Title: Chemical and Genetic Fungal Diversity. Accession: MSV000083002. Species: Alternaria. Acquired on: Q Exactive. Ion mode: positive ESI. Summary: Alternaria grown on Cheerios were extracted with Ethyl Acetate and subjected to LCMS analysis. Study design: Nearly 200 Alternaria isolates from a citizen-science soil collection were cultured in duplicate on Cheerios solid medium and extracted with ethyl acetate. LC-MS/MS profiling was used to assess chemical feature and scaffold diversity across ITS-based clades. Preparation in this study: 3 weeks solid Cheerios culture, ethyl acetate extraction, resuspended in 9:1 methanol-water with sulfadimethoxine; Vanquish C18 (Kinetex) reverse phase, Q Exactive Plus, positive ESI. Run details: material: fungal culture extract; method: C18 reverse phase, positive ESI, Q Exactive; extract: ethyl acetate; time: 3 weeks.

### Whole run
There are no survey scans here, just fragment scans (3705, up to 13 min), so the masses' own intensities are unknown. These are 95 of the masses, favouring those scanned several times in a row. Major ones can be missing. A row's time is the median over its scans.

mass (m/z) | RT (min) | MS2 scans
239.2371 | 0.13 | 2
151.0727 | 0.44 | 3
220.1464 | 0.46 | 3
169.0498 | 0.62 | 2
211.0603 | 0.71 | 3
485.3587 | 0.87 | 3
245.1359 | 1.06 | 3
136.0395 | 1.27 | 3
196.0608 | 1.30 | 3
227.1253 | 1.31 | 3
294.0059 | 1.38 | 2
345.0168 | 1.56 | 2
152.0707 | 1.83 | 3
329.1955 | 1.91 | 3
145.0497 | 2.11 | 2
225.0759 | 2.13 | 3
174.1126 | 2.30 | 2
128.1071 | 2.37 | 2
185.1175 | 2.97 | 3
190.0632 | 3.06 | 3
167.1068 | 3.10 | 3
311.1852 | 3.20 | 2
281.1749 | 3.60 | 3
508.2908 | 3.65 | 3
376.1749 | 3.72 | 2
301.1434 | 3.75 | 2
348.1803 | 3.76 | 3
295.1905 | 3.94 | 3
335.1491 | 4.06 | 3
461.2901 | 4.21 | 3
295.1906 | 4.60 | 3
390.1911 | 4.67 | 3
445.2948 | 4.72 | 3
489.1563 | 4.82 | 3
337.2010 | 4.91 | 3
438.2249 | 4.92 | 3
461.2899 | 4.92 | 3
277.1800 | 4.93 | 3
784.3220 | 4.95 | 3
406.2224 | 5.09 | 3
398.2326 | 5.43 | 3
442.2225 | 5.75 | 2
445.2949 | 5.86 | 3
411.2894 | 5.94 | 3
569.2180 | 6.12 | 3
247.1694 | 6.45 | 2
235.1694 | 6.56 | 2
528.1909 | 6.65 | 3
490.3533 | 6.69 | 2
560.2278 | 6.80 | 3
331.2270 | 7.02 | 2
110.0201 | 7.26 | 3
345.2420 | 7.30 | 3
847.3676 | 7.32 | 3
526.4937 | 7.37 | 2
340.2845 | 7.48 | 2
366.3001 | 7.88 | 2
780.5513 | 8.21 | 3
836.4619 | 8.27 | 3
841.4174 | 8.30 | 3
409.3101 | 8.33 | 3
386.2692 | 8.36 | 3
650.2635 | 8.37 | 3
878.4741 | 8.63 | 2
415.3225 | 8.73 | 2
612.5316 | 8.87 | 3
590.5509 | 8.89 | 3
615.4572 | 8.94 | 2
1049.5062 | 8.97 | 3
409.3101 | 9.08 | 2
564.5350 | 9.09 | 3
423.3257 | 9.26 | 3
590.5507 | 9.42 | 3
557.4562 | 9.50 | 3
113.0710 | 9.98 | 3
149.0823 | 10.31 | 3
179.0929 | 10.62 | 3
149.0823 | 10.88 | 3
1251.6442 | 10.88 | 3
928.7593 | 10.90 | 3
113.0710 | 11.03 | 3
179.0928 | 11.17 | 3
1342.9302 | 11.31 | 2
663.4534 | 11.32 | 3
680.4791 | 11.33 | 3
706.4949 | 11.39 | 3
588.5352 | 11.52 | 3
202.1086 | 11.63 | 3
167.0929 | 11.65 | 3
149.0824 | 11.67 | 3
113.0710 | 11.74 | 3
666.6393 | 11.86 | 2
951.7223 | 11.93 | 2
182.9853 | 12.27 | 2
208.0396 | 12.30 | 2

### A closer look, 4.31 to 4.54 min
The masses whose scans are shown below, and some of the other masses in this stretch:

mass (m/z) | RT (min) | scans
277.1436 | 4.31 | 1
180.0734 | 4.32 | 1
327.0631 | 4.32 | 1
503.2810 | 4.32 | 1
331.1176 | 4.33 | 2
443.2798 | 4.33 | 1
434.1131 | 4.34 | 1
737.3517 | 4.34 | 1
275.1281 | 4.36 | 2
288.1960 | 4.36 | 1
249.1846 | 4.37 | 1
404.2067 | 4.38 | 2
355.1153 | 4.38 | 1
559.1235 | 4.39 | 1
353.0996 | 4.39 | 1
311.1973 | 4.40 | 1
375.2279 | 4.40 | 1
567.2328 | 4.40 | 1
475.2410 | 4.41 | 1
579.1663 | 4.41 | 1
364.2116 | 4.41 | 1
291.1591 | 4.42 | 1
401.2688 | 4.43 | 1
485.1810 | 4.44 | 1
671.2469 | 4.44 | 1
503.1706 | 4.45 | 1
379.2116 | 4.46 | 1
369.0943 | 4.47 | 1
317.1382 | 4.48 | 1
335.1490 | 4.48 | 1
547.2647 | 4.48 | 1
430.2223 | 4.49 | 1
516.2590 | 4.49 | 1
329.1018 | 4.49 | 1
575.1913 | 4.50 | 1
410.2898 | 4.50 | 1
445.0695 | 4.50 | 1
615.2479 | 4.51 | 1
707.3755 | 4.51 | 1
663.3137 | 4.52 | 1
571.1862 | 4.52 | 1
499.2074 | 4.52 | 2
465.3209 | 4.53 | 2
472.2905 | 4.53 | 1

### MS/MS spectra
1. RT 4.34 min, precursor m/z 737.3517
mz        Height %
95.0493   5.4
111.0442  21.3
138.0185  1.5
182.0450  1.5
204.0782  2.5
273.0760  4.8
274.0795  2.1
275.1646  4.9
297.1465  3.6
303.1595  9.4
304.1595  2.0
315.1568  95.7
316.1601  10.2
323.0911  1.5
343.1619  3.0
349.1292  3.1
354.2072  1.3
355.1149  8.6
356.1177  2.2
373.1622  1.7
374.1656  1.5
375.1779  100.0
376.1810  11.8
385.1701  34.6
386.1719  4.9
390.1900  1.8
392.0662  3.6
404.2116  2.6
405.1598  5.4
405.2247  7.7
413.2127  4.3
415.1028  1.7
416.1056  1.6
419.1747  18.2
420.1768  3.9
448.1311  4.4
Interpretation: Low-mass fragments fit 111.0442 C6H7O2+, 95.0493 C6H7O+.

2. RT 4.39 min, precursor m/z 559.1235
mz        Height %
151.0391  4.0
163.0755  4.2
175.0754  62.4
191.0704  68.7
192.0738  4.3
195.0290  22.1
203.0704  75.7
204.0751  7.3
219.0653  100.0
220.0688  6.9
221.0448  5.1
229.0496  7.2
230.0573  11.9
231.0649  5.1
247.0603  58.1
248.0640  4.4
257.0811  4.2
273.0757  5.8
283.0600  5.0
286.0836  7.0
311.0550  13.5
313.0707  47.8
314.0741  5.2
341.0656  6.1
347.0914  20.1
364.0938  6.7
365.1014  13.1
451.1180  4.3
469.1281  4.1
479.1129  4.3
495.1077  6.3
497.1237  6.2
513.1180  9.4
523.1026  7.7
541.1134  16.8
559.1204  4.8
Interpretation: Likely formula C30H22O11 ([M+H]+, ion C30H23O11+).
Peak formulas, by exact mass:
- 163.0755 C10H11O2+
- 175.0754 C11H11O2+
- 191.0704 C11H11O3+
- 195.0290 C9H7O5+
- 203.0704 C12H11O3+
- 219.0653 C12H11O4+
- 221.0448 C11H9O5+
- 229.0496 C13H9O4+
- 230.0573 C13H10O4+•
- 231.0649 C13H11O4+
- 247.0603 C13H11O5+
- 257.0811 C15H13O4+
- 273.0757 C15H13O5+
- 283.0600 C16H11O5+
- 311.0550 C17H11O6+
- 313.0707 C17H13O6+
- 341.0656 C18H13O7+
- 347.0914 C21H15O5+
- 365.1014 C21H17O6+
- 451.1180 C28H19O6+
- 469.1281 C28H21O7+
- 479.1129 C29H19O7+
- 495.1077 C29H19O8+
- 497.1237 C29H21O8+
- 513.1180 C29H21O9+
- 523.1026 C30H19O9+
- 541.1134 C30H21O10+
- 559.1204 precursor

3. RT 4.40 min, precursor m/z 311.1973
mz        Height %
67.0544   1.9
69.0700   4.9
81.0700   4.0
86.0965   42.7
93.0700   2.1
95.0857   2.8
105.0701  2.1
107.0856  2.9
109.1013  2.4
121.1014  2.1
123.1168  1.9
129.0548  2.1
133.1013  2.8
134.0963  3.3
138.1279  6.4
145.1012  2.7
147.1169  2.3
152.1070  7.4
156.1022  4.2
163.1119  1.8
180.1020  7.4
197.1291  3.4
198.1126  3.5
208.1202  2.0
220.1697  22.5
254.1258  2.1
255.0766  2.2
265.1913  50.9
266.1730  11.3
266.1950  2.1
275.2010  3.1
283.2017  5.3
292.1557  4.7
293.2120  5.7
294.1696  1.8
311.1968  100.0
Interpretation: Tentative composition C16H27N2O4+. A better scan would help confirm this.
Peak formulas, by exact mass:
- 69.0700 C5H9+
- 81.0700 C6H9+
- 86.0965 C5H12N+
- 93.0700 C7H9+
- 95.0857 C7H11+
- 105.0701 C8H9+
- 107.0856 C8H11+
- 109.1013 C8H13+
- 121.1014 C9H13+
- 129.0548 C6H9O3+
- 133.1013 C10H13+
- 134.0963 C9H12N+
- 138.1279 C9H16N+
- 145.1012 C11H13+
- 147.1169 C11H15+
- 152.1070 C9H14NO+
- 156.1022 C8H14NO2+
- 180.1020 C10H14NO2+
- 197.1291 C10H17N2O2+
- 198.1126 C10H16NO3+
- 220.1697 C14H22NO+
- 265.1913 C15H25N2O2+
- 283.2017 C15H27N2O3+
- 311.1968 precursor

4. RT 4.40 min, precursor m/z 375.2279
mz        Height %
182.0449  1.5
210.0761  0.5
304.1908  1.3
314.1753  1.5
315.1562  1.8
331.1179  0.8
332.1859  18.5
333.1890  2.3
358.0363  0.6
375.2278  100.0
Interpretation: Tentative composition C21H31N2O4+. This ion alone may not settle the call.
Peak formulas, by exact mass:
- 182.0449 C8H8NO4+
- 304.1908 C18H26NO3+
- 314.1753 C19H24NO3+
- 332.1859 C19H26NO4+
- 375.2278 precursor

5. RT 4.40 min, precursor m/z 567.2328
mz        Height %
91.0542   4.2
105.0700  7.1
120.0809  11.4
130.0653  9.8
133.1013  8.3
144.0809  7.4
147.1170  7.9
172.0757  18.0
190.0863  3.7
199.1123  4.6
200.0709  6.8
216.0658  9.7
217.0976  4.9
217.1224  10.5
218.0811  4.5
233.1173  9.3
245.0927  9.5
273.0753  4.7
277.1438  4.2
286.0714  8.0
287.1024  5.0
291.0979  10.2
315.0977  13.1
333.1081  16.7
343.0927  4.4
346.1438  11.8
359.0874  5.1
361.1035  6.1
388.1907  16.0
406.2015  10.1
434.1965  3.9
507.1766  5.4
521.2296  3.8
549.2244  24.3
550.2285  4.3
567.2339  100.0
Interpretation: Tentative formulas, best first: C30H35N2O9+ 0.53. If C30H35N2O9+: peaks explained: 549.2244 C30H33N2O8+, 521.2296 C29H33N2O7+, 507.1766 C27H27N2O8+, 434.1965 C26H28NO5+, 406.2015 C25H28NO4+, 388.1907 C25H26NO3+, 361.1035 C17H17N2O7+, 359.0874 C17H15N2O7+, 346.1438 C22H20NO3+, 343.0927 C17H15N2O6+, 333.1081 C16H17N2O6+, 315.0977 C16H15N2O5+, 291.0979 C14H15N2O5+, 287.1024 C15H15N2O4+, 286.0714 C15H12NO5+, 277.1438 C16H21O4+, 273.0753 C15H13O5+, 245.0927 C13H13N2O3+, 233.1173 C14H17O3+, 218.0811 C12H12NO3+, 217.1224 C14H17O2+, 217.0976 C12H13N2O2+, 216.0658 C12H10NO3+, 200.0709 C12H10NO2+, 199.1123 C14H15O+, 190.0863 C11H12NO2+, 172.0757 C11H10NO+, 147.1170 C11H15+, 144.0809 C10H10N+, 133.1013 C10H13+, 130.0653 C9H8N+, 120.0809 C8H10N+, 105.0700 C8H9+, 91.0542 C7H7+.

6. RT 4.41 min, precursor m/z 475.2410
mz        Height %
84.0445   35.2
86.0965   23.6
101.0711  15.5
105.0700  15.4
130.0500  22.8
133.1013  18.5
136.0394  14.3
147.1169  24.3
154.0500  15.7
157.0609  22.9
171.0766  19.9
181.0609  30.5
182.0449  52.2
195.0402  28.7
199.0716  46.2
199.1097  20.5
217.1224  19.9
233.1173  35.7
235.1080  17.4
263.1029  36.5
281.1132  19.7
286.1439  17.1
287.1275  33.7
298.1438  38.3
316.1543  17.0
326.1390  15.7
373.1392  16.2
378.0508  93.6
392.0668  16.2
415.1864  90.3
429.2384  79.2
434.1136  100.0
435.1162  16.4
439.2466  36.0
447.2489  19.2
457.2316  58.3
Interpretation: Precursor loses H2O to 457.2316. Low-mass fragments fit 171.0766 C7H11N2O3+, 157.0609 C6H9N2O3+, 154.0500 C7H8NO3+, 147.1169 C11H15+, 133.1013 C10H13+, 130.0500 C5H8NO3+, 105.0700 C8H9+, 101.0711 C4H9N2O+, 86.0965 C5H12N+, 84.0445 C4H6NO+. Often a marker: 86.0965 (leucine or isoleucine immonium), 84.0445 (glutamate or glutamine fragment); isomers are possible.

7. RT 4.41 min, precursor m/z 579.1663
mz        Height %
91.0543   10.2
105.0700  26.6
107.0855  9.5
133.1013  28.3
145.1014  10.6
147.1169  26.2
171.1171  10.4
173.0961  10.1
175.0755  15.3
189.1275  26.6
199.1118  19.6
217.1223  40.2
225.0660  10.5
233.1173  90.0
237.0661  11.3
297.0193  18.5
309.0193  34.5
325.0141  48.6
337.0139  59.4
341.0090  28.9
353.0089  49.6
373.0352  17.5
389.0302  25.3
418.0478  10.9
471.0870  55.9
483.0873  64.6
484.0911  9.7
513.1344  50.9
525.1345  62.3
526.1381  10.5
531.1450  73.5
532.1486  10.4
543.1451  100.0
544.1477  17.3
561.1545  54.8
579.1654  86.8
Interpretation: Tentative formulas, best first: C34H27O9+ 0.71. If C34H27O9+: fragment formulas: 561.1545 C34H25O8+, 543.1451 C34H23O7+, 531.1450 C33H23O7+, 525.1345 C34H21O6+, 513.1344 C33H21O6+, 233.1173 C14H17O3+, 217.1223 C14H17O2+, 199.1118 C14H15O+, 175.0755 C11H11O2+, 173.0961 C12H13O+, 171.1171 C13H15+, 147.1169 C11H15+, 145.1014 C11H13+, 133.1013 C10H13+, 107.0855 C8H11+, 105.0700 C8H9+, 91.0543 C7H7+. Precursor loses 2 H2O to 543.1451, 3 H2O to 525.1345.

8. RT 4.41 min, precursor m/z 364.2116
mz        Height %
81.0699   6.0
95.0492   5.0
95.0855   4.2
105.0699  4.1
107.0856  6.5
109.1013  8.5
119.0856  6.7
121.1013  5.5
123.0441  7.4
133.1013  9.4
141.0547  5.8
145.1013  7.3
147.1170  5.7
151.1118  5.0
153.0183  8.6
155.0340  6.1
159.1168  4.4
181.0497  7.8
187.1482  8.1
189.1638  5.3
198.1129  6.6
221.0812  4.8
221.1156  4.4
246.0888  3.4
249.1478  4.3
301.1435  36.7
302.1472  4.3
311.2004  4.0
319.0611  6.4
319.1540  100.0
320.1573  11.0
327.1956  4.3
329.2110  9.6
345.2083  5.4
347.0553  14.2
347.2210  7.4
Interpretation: Tentative composition C20H30NO5+. This ion alone may not settle the call.
Peak formulas, by exact mass:
- 81.0699 C6H9+
- 95.0492 C6H7O+
- 95.0855 C7H11+
- 105.0699 C8H9+
- 107.0856 C8H11+
- 109.1013 C8H13+
- 119.0856 C9H11+
- 121.1013 C9H13+
- 123.0441 C7H7O2+
- 133.1013 C10H13+
- 141.0547 C7H9O3+
- 145.1013 C11H13+
- 147.1170 C11H15+
- 151.1118 C10H15O+
- 153.0183 C7H5O4+
- 155.0340 C7H7O4+
- 159.1168 C12H15+
- 181.0497 C9H9O4+
- 187.1482 C14H19+
- 189.1638 C14H21+
- 198.1129 C10H16NO3+
- 221.0812 C12H13O4+
- 249.1478 C15H21O3+
- 301.1435 C18H21O4+
- 319.1540 C18H23O5+

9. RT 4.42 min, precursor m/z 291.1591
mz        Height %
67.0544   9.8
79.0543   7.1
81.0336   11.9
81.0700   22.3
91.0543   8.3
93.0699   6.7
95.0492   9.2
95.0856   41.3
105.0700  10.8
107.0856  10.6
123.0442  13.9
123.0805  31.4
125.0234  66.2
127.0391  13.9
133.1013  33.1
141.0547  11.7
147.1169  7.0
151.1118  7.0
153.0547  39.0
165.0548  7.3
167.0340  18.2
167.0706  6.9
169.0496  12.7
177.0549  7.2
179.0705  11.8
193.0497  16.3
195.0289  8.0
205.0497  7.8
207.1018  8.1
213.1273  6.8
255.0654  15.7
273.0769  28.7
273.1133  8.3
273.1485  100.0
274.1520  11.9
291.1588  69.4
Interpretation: Composition C17H23O4+; not identified further.
Peak formulas, by exact mass:
- 67.0544 C5H7+
- 79.0543 C6H7+
- 81.0336 C5H5O+
- 81.0700 C6H9+
- 91.0543 C7H7+
- 93.0699 C7H9+
- 95.0492 C6H7O+
- 95.0856 C7H11+
- 105.0700 C8H9+
- 107.0856 C8H11+
- 123.0442 C7H7O2+
- 123.0805 C8H11O+
- 125.0234 C6H5O3+
- 127.0391 C6H7O3+
- 133.1013 C10H13+
- 141.0547 C7H9O3+
- 147.1169 C11H15+
- 151.1118 C10H15O+
- 153.0547 C8H9O3+
- 165.0548 C9H9O3+
- 167.0340 C8H7O4+
- 167.0706 C9H11O3+
- 169.0496 C8H9O4+
- 177.0549 C10H9O3+
- 179.0705 C10H11O3+
- 193.0497 C10H9O4+
- 205.0497 C11H9O4+
- 207.1018 C12H15O3+
- 213.1273 C15H17O+
- 273.1485 C17H21O3+
- 291.1588 precursor

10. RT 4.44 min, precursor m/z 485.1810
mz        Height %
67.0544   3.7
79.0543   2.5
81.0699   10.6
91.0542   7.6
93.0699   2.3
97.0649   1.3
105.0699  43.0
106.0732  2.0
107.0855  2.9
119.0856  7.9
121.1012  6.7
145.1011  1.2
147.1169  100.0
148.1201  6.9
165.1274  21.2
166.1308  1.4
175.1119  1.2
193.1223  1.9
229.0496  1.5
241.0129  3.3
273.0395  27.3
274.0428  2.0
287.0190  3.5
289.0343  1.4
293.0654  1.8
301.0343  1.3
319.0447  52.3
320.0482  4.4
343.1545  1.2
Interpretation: Tentative composition C26H29O9+. This ion alone may not settle the call.
Peak formulas, by exact mass:
- 81.0699 C6H9+
- 91.0542 C7H7+
- 105.0699 C8H9+
- 119.0856 C9H11+
- 121.1012 C9H13+
- 147.1169 C11H15+
- 165.1274 C11H17O+
- 273.0395 C14H9O6+
- 319.0447 C15H11O8+

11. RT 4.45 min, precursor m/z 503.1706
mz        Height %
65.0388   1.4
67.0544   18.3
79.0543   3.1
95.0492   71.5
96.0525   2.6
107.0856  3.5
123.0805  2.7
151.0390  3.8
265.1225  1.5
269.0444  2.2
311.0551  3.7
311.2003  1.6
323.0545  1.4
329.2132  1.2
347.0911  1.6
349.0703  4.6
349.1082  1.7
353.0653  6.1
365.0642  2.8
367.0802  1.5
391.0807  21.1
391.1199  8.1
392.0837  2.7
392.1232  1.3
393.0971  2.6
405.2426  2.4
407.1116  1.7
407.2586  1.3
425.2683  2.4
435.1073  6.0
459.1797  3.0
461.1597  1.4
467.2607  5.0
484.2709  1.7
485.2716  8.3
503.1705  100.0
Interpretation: Tentative formulas, best first: C29H27O8+ 0.62. Top candidate: [M+H]+ of C29H26O8. If C29H27O8+: assigned product ions: 459.1797 C28H27O6+, 435.1073 C24H19O8+, 391.0807 C22H15O7+, 353.0653 C19H13O7+, 349.0703 C20H13O6+, 311.0551 C17H11O6+, 151.0390 C8H7O3+, 107.0856 C8H11+, 95.0492 C6H7O+, 79.0543 C6H7+, 67.0544 C5H7+.

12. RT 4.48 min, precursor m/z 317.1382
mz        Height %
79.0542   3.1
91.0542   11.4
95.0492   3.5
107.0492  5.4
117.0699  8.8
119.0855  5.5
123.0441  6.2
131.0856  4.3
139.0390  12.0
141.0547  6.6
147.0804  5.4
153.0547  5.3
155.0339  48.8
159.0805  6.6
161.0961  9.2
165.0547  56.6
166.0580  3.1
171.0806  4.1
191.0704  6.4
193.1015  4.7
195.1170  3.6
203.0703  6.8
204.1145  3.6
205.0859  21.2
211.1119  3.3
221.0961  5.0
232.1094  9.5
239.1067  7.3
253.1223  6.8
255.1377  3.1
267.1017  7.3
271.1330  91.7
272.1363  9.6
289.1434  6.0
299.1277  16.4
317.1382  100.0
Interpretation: Composition C18H21O5+; not identified further.
Peak formulas, by exact mass:
- 91.0542 C7H7+
- 107.0492 C7H7O+
- 117.0699 C9H9+
- 119.0855 C9H11+
- 123.0441 C7H7O2+
- 131.0856 C10H11+
- 139.0390 C7H7O3+
- 141.0547 C7H9O3+
- 147.0804 C10H11O+
- 153.0547 C8H9O3+
- 155.0339 C7H7O4+
- 159.0805 C11H11O+
- 161.0961 C11H13O+
- 165.0547 C9H9O3+
- 171.0806 C12H11O+
- 191.0704 C11H11O3+
- 193.1015 C15H13+
- 203.0703 C12H11O3+
- 205.0859 C12H13O3+
- 221.0961 C16H13O+
- 232.1094 C14H16O3+•
- 239.1067 C16H15O2+
- 253.1223 C17H17O2+
- 267.1017 C17H15O3+
- 271.1330 C17H19O3+
- 289.1434 C17H21O4+
- 299.1277 C18H19O4+
- 317.1382 precursor

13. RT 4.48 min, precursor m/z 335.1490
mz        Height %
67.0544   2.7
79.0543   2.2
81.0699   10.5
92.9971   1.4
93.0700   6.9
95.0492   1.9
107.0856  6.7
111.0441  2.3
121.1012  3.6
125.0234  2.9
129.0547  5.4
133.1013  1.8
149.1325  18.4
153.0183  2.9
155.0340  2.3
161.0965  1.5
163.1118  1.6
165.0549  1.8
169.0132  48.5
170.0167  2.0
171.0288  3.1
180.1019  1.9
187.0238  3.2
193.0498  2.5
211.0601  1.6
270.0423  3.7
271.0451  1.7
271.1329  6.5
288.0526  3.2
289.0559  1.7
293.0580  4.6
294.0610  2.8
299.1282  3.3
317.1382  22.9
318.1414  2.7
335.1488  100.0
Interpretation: Likely formula C18H22O6 ([M+H]+, ion C18H23O6+).
Peak formulas, by exact mass:
- 67.0544 C5H7+
- 79.0543 C6H7+
- 81.0699 C6H9+
- 93.0700 C7H9+
- 107.0856 C8H11+
- 111.0441 C6H7O2+
- 121.1012 C9H13+
- 125.0234 C6H5O3+
- 129.0547 C6H9O3+
- 149.1325 C11H17+
- 153.0183 C7H5O4+
- 155.0340 C7H7O4+
- 169.0132 C7H5O5+
- 171.0288 C7H7O5+
- 187.0238 C7H7O6+
- 193.0498 C10H9O4+
- 271.1329 C17H19O3+
- 299.1282 C18H19O4+
- 317.1382 C18H21O5+
- 335.1488 precursor

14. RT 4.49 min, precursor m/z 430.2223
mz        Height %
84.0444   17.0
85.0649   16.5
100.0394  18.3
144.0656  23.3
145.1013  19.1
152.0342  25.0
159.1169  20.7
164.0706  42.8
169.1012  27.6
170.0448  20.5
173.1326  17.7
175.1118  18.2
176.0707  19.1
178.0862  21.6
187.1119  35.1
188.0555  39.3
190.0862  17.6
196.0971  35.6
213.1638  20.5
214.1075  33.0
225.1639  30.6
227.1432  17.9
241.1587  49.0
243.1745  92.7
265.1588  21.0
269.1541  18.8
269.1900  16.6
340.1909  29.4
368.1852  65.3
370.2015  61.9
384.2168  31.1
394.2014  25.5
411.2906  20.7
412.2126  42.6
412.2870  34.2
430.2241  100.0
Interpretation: Likely formula C24H31NO6 ([M+H]+, ion C24H32NO6+).
Peak formulas, by exact mass:
- 84.0444 C4H6NO+
- 85.0649 C5H9O+
- 100.0394 C4H6NO2+
- 144.0656 C6H10NO3+
- 145.1013 C11H13+
- 152.0342 C7H6NO3+
- 159.1169 C12H15+
- 164.0706 C9H10NO2+
- 169.1012 C13H13+
- 170.0448 C7H8NO4+
- 173.1326 C13H17+
- 175.1118 C12H15O+
- 176.0707 C10H10NO2+
- 178.0862 C10H12NO2+
- 187.1119 C13H15O+
- 188.0555 C7H10NO5+
- 190.0862 C11H12NO2+
- 196.0971 C10H14NO3+
- 213.1638 C16H21+
- 214.1075 C10H16NO4+
- 225.1639 C17H21+
- 227.1432 C16H19O+
- 241.1587 C17H21O+
- 243.1745 C17H23O+
- 265.1588 C19H21O+
- 269.1541 C18H21O2+
- 269.1900 C19H25O+
- 340.1909 C21H26NO3+
- 368.1852 C22H26NO4+
- 370.2015 C22H28NO4+
- 384.2168 C23H30NO4+
- 394.2014 C24H28NO4+
- 412.2126 C24H30NO5+
- 430.2241 precursor

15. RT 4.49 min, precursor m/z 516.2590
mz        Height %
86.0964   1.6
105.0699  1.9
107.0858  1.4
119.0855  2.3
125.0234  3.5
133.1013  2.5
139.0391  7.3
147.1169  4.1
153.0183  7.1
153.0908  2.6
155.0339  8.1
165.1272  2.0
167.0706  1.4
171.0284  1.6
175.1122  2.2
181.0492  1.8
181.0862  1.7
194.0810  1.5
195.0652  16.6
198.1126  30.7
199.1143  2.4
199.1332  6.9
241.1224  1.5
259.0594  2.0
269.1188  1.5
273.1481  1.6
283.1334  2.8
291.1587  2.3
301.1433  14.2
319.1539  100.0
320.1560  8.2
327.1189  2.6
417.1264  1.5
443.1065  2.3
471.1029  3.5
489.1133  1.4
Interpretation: Tentative formulas, best first: C28H38NO8+ 0.82. Top candidate: [M+NH4]+ of C28H34O8. If C28H38NO8+: peaks explained: 319.1539 C18H23O5+, 301.1433 C18H21O4+, 199.1332 C11H19O3+, 198.1126 C10H16NO3+, 195.0652 C10H11O4+, 155.0339 C7H7O4+, 153.0183 C7H5O4+, 147.1169 C11H15+, 139.0391 C7H7O3+.

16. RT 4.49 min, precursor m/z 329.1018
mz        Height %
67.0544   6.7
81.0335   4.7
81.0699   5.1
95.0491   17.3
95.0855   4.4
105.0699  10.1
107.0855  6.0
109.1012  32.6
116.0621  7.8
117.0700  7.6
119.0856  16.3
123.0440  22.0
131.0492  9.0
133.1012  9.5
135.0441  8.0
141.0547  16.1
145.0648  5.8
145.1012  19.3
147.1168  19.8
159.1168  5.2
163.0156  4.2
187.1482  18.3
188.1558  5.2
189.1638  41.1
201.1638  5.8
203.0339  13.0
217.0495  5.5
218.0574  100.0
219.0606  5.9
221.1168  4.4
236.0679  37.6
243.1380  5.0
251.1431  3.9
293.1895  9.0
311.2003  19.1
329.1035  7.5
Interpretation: Likely formula C18H16O6 ([M+H]+, ion C18H17O6+).
Peak formulas, by exact mass:
- 67.0544 C5H7+
- 81.0335 C5H5O+
- 81.0699 C6H9+
- 95.0491 C6H7O+
- 95.0855 C7H11+
- 105.0699 C8H9+
- 107.0855 C8H11+
- 117.0700 C9H9+
- 119.0856 C9H11+
- 123.0440 C7H7O2+
- 131.0492 C9H7O+
- 133.1012 C10H13+
- 135.0441 C8H7O2+
- 141.0547 C7H9O3+
- 145.0648 C10H9O+
- 145.1012 C11H13+
- 203.0339 C11H7O4+
- 217.0495 C12H9O4+
- 218.0574 C12H10O4+•
- 236.0679 C12H12O5+•
- 329.1035 precursor

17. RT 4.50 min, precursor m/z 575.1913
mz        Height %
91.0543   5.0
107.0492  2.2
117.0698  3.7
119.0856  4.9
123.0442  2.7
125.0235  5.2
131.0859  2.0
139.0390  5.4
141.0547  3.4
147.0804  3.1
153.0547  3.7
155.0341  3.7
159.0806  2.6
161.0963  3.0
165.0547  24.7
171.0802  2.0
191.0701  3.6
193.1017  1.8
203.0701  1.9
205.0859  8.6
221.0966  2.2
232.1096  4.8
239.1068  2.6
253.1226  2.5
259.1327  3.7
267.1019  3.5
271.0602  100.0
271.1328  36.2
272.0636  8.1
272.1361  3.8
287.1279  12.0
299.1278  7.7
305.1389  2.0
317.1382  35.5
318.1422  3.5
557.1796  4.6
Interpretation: Tentative composition C32H31O10+.
Peak formulas, by exact mass:
- 91.0543 C7H7+
- 119.0856 C9H11+
- 125.0235 C6H5O3+
- 139.0390 C7H7O3+
- 165.0547 C9H9O3+
- 205.0859 C12H13O3+
- 271.0602 C15H11O5+
- 271.1328 C17H19O3+
- 287.1279 C17H19O4+
- 299.1278 C18H19O4+
- 317.1382 C18H21O5+
- 557.1796 C32H29O9+

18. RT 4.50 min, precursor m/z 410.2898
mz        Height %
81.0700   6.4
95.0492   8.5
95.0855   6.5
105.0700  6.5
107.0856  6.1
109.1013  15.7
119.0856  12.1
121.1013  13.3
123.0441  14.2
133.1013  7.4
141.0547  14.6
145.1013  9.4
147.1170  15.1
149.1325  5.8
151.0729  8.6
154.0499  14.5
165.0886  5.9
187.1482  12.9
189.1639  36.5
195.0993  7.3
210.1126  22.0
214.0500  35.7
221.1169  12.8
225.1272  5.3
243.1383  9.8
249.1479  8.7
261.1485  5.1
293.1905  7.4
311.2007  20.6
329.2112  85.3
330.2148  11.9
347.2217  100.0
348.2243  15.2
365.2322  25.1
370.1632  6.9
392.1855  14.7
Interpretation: Composition C23H40NO5+; not identified further. Likely class: Prenol lipids.
Peak formulas, by exact mass:
- 81.0700 C6H9+
- 95.0492 C6H7O+
- 95.0855 C7H11+
- 105.0700 C8H9+
- 107.0856 C8H11+
- 109.1013 C8H13+
- 119.0856 C9H11+
- 121.1013 C9H13+
- 123.0441 C7H7O2+
- 133.1013 C10H13+
- 141.0547 C7H9O3+
- 145.1013 C11H13+
- 147.1170 C11H15+
- 149.1325 C11H17+
- 154.0499 C7H8NO3+
- 187.1482 C14H19+
- 189.1639 C14H21+
- 210.1126 C11H16NO3+
- 221.1169 C13H17O3+
- 225.1272 C16H17O+
- 249.1479 C15H21O3+
- 293.1905 C21H25O+
- 311.2007 C21H27O2+
- 329.2112 C21H29O3+
- 347.2217 C21H31O4+
- 365.2322 C21H33O5+

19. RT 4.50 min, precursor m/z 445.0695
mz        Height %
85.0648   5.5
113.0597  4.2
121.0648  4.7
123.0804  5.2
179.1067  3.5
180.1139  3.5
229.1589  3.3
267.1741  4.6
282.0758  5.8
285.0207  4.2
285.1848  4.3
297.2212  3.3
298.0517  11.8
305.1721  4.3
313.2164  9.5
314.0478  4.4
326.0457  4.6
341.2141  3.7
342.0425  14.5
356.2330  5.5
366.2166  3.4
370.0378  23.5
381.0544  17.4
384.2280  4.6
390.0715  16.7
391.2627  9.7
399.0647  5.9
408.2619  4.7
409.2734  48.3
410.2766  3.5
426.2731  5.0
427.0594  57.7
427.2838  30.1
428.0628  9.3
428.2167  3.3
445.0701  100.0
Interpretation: Tentative composition C20H17N2O8S+.

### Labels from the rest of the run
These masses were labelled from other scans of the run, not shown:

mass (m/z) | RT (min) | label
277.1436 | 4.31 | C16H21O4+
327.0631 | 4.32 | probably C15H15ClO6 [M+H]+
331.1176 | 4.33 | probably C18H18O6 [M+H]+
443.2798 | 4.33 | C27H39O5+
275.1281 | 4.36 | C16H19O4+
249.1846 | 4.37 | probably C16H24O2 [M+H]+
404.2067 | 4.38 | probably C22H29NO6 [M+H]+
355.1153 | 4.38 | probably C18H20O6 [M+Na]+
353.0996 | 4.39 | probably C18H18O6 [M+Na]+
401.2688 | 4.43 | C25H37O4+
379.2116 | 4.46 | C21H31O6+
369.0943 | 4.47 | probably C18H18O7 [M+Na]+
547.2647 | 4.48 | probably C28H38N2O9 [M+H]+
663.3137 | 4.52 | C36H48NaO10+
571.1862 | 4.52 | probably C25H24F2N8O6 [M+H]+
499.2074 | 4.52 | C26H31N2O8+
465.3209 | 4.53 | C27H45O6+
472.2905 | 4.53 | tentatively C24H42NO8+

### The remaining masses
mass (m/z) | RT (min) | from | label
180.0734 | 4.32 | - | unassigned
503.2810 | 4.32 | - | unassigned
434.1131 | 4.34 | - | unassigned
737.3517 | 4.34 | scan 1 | unassigned
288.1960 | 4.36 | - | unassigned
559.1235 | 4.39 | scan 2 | probably C30H22O11 [M+H]+
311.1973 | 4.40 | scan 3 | tentatively C16H27N2O4+
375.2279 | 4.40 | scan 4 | tentatively C21H31N2O4+
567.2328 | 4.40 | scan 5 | unassigned
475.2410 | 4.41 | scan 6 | unassigned
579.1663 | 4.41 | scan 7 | unassigned
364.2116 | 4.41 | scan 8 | tentatively C20H30NO5+
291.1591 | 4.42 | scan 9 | C17H23O4+
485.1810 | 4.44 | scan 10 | tentatively C26H29O9+
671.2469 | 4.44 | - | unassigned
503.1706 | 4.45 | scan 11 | unassigned
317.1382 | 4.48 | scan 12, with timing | probably [M+H-H2O]+ of the molecule that gives 335.1490 (C18H22O6)
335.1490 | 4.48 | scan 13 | probably C18H22O6 [M+H]+
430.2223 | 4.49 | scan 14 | probably C24H31NO6 [M+H]+
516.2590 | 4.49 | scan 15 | unassigned
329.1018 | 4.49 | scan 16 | probably C18H16O6 [M+H]+
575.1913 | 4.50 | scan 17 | tentatively C32H31O10+
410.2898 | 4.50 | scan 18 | C23H40NO5+
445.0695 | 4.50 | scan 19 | tentatively C20H17N2O8S+
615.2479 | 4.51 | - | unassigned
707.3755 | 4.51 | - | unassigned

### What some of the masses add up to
- At 4.48 min, 2 masses probably come from one molecule, C18H22O6: 335.1490 [M+H]+ and 317.1382 [M+H-H2O]+.